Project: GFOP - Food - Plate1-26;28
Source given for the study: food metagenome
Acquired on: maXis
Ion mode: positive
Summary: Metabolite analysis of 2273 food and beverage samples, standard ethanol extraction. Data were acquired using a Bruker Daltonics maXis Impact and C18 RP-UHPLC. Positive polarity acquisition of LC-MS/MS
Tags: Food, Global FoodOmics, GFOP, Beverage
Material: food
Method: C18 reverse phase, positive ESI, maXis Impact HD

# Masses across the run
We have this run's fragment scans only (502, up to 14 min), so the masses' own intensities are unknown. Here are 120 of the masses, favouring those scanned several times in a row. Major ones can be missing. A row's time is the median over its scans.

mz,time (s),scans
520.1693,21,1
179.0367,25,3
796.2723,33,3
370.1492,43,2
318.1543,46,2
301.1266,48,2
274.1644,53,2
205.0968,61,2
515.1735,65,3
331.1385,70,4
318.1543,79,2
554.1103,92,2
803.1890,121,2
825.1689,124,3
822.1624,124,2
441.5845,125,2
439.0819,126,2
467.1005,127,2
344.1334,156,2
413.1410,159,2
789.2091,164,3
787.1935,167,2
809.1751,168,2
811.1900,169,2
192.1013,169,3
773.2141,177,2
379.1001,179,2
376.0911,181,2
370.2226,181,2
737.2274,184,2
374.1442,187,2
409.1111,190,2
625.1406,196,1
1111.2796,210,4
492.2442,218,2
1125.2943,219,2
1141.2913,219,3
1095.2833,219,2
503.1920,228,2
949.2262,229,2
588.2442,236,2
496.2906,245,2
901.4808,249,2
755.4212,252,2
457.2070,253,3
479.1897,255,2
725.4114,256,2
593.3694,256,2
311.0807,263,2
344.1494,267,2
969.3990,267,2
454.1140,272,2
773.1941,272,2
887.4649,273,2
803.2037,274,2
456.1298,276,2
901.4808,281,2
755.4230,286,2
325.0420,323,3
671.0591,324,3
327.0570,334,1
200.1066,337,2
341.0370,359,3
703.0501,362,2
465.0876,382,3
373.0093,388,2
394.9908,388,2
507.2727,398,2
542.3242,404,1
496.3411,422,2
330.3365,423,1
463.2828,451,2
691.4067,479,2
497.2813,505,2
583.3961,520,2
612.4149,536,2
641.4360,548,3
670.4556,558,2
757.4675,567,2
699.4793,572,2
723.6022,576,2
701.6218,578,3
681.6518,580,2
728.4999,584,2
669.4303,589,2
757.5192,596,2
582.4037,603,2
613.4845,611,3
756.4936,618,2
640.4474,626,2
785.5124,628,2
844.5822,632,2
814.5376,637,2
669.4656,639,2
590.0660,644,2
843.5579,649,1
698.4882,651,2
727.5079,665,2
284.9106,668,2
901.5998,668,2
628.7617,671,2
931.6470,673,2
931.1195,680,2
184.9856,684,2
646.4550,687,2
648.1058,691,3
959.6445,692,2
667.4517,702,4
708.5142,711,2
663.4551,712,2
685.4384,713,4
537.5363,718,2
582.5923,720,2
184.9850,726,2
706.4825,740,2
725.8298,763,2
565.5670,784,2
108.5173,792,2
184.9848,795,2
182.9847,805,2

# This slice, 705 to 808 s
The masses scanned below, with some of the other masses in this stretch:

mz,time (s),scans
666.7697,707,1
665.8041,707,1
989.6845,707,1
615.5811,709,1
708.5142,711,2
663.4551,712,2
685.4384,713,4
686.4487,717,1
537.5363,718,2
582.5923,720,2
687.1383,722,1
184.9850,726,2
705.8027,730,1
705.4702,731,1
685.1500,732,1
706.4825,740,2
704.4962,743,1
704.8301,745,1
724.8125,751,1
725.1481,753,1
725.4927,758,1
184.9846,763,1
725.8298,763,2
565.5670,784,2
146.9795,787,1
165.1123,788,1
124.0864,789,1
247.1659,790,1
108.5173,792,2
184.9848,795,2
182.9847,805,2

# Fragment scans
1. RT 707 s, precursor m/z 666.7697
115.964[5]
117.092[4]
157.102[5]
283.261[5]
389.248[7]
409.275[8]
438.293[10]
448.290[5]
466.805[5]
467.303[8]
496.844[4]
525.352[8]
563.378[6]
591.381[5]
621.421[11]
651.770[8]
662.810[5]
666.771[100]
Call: Likely inorganic or metal-containing ion. This scan alone may not settle the call. Estimated probability 0.71.

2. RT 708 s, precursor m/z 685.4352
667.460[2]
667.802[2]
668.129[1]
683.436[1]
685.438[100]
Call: Ion formula C42H63NaO4P+; adduct and structure open. This ion alone may not settle the call.

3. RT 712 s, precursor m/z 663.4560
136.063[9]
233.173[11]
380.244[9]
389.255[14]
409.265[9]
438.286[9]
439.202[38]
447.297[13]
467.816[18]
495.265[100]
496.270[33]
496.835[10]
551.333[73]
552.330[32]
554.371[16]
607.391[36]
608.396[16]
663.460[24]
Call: [M+H]+ of C42H63O4P, probably Tris(2,4-di-tert-butylphenyl)phosphate, CC(C)(C)c1ccc(OP(=O)(Oc2ccc(C(C)(C)C)cc2C(C)(C)C)Oc2ccc(C(C)(C)C)cc2C(C)(C)C)c(C(C)(C)C)c1.

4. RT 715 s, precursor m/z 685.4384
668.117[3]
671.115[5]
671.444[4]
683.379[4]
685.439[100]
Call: Elutes with scan 3, and the two masses fit one molecule, C42H63O4P, as [M+H]+ there and [M+Na]+ here. That would make the ion C42H63NaO4P+.

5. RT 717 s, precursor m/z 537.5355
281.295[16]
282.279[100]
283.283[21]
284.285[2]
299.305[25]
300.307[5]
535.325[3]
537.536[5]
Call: [M+H]+ of C34H68N2O2; a weak lead is N-[2-(hexadecanoylamino)ethyl]hexadecanamide, CCCCCCCCCCCCCCCC(=O)NCCNC(=O)CCCCCCCCCCCCCCC or something close to it. Estimated probability 0.68. Likely class: Fatty Acyls.
Assigned peaks: 537.536: precursor; 299.305: C18H39N2O+; 282.279: C18H36NO+; 281.295: C18H37N2+

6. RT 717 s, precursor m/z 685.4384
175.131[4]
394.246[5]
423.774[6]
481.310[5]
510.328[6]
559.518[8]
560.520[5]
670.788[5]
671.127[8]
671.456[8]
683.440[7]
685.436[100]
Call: Appears at about the same time as scan 3, and the two masses fit one molecule, C42H63O4P, as [M+H]+ there and [M+Na]+ here. That would make the ion C42H63NaO4P+.

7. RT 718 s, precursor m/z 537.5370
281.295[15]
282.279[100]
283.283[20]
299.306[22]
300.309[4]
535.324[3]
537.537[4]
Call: [M+H]+ of C34H68N2O2; a weak lead is N-[2-(hexadecanoylamino)ethyl]hexadecanamide, CCCCCCCCCCCCCCCC(=O)NCCNC(=O)CCCCCCCCCCCCCCC or something close to it. Estimated probability 0.68. Likely class: Fatty Acyls.
Assigned peaks: 537.537: precursor; 299.306: C18H39N2O+; 282.279: C18H36NO+; 281.295: C18H37N2+

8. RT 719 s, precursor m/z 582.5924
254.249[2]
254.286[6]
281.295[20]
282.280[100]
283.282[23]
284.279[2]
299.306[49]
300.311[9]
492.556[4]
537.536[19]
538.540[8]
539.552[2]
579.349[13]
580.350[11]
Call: Likely N-[2-(hexadecanoylamino)ethyl]octadecanamide, CCCCCCCCCCCCCCCCCC(=O)NCCNC(=O)CCCCCCCCCCCCCCC or a close isomer (C36H72N2O2, [M+NH4]+). Estimated probability 0.70.
Assigned peaks: 537.536: C34H69N2O2+ loss of C2H7N; 299.306: C18H39N2O+; 282.280: C18H36NO+; 281.295: C18H37N2+

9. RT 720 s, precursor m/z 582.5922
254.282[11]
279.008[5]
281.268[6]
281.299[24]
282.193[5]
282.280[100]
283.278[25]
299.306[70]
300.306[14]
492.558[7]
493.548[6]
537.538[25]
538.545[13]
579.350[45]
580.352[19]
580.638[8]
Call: [M+NH4]+ of C36H72N2O2; a weak lead is N-[2-(hexadecanoylamino)ethyl]octadecanamide, CCCCCCCCCCCCCCCCCC(=O)NCCNC(=O)CCCCCCCCCCCCCCC or something close to it. This scan alone may not settle the call. Estimated probability 0.67.
Assigned peaks: 299.306: C18H39N2O+; 282.280: C18H36NO+; 254.282: C17H36N+

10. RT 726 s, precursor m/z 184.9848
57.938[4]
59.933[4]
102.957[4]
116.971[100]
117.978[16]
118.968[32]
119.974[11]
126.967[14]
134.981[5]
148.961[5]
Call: Likely inorganic or metal-containing ion. Estimated probability 0.80.

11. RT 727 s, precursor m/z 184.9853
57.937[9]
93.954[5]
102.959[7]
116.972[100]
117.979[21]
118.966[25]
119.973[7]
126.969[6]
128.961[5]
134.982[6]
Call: Likely inorganic or metal-containing ion. Estimated probability 0.80.

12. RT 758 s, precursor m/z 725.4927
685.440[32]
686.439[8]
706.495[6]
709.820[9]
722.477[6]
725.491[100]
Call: Tentative composition C41H72O8P+. The selected precursor is its M+2 isotope peak.

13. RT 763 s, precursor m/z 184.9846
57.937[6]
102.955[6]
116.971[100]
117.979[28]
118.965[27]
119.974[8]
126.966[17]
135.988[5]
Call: Likely inorganic or metal-containing ion. Estimated probability 0.80.

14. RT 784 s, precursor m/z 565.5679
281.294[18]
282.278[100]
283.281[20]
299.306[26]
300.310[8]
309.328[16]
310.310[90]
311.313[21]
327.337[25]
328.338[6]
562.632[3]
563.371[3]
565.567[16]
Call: [M+H]+ of C36H72N2O2; a weak lead is N-[2-(hexadecanoylamino)ethyl]octadecanamide, CCCCCCCCCCCCCCCCCC(=O)NCCNC(=O)CCCCCCCCCCCCCCC or something close to it. Estimated probability 0.64. Likely class: Fatty Acyls.
Assigned peaks: 565.567: precursor; 327.337: C20H43N2O+; 310.310: C20H40NO+; 299.306: C18H39N2O+; 282.278: C18H36NO+; 281.294: C18H37N2+

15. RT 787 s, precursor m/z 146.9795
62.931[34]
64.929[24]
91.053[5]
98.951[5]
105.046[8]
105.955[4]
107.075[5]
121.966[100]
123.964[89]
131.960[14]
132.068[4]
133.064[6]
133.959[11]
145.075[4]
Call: Likely inorganic or metal-containing ion. Estimated probability 0.80.

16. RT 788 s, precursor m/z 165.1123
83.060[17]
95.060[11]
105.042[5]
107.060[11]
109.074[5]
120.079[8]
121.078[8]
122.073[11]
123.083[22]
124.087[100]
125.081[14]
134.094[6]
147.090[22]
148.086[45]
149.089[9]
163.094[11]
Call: Ion formula C8H13N4+; adduct and structure open. This scan alone may not settle the call. Estimated probability 0.96.
Assigned peaks: 148.086: C8H10N3+ loss of NH3; 125.081: C5H9N4+ loss of C3H4; 124.087: C6H10N3+ loss of C2H3N; 107.060: C6H7N2+ loss of C2H6N2; 95.060: C5H7N2+ loss of C3H6N2; 83.060: C4H7N2+ loss of C4H6N2

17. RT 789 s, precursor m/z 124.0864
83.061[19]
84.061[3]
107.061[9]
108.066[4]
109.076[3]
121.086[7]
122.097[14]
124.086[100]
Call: Ion formula C6H10N3+; adduct and structure open.

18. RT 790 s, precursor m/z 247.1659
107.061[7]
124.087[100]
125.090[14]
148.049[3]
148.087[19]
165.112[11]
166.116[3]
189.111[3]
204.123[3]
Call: Tentative composition C12H19N6+. Estimated probability 0.74.
Assigned peaks: 165.112: C8H13N4+ loss of C4H6N2; 148.087: C8H10N3+ loss of C4H9N3; 124.087: C6H10N3+; 107.061: C6H7N2+

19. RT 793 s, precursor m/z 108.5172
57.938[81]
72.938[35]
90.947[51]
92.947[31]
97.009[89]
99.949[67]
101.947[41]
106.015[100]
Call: Likely inorganic or metal-containing ion. This scan alone may not settle the call. Estimated probability 0.78.

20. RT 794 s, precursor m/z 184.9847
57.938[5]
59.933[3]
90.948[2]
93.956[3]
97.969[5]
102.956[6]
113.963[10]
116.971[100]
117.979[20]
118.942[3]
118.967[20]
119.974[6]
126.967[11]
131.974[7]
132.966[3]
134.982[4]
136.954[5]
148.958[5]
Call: Likely inorganic or metal-containing ion. Estimated probability 0.80.

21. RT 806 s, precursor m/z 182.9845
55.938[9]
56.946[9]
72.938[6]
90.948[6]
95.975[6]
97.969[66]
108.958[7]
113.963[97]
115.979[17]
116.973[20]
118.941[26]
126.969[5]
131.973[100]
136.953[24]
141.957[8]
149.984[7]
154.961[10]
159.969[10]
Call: Likely inorganic or metal-containing ion. Estimated probability 0.80.

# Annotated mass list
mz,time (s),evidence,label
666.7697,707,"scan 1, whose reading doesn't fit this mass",unlabelled
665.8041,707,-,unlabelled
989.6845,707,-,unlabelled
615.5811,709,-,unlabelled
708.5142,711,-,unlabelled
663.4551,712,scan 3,"likely Tris(2,4-di-tert-butylphenyl)phosphate, C42H63O4P [M+H]+, usually a lab contaminant"
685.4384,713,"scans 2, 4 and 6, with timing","probably [M+Na]+ of the molecule that gives 663.4551 (likely Tris(2,4-di-tert-butylphenyl)phosphate), usually a lab contaminant"
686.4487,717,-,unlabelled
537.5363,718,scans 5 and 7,"tentatively N-[2-(hexadecanoylamino)ethyl]hexadecanamide or an isomer, C34H68N2O2 [M+H]+, usually a lab contaminant"
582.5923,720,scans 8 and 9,"likely N-[2-(hexadecanoylamino)ethyl]octadecanamide or an isomer, C36H72N2O2 [M+NH4]+, usually a lab contaminant"
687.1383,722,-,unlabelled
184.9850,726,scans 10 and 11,probably an inorganic or metal-containing ion
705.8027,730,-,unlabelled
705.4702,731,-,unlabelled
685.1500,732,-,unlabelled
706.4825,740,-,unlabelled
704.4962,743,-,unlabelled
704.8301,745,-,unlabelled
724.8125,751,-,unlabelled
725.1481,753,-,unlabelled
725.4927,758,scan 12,perhaps an isotope peak of C41H72O8P+
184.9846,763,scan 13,probably an inorganic or metal-containing ion
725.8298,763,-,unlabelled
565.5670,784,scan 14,"tentatively N-[2-(hexadecanoylamino)ethyl]octadecanamide or an isomer, C36H72N2O2 [M+H]+, usually a lab contaminant"
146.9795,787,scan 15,probably an inorganic or metal-containing ion
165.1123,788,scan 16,probably C8H13N4+
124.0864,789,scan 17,probably C6H10N3+
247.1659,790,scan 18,tentatively C12H19N6+
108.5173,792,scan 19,probably an inorganic or metal-containing ion
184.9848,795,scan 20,probably an inorganic or metal-containing ion
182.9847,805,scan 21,probably an inorganic or metal-containing ion

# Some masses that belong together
- At 712 s, 2 masses probably come from one molecule, likely Tris(2,4-di-tert-butylphenyl)phosphate (C42H63O4P), usually a lab contaminant: 663.4551 [M+H]+ and 685.4384 [M+Na]+.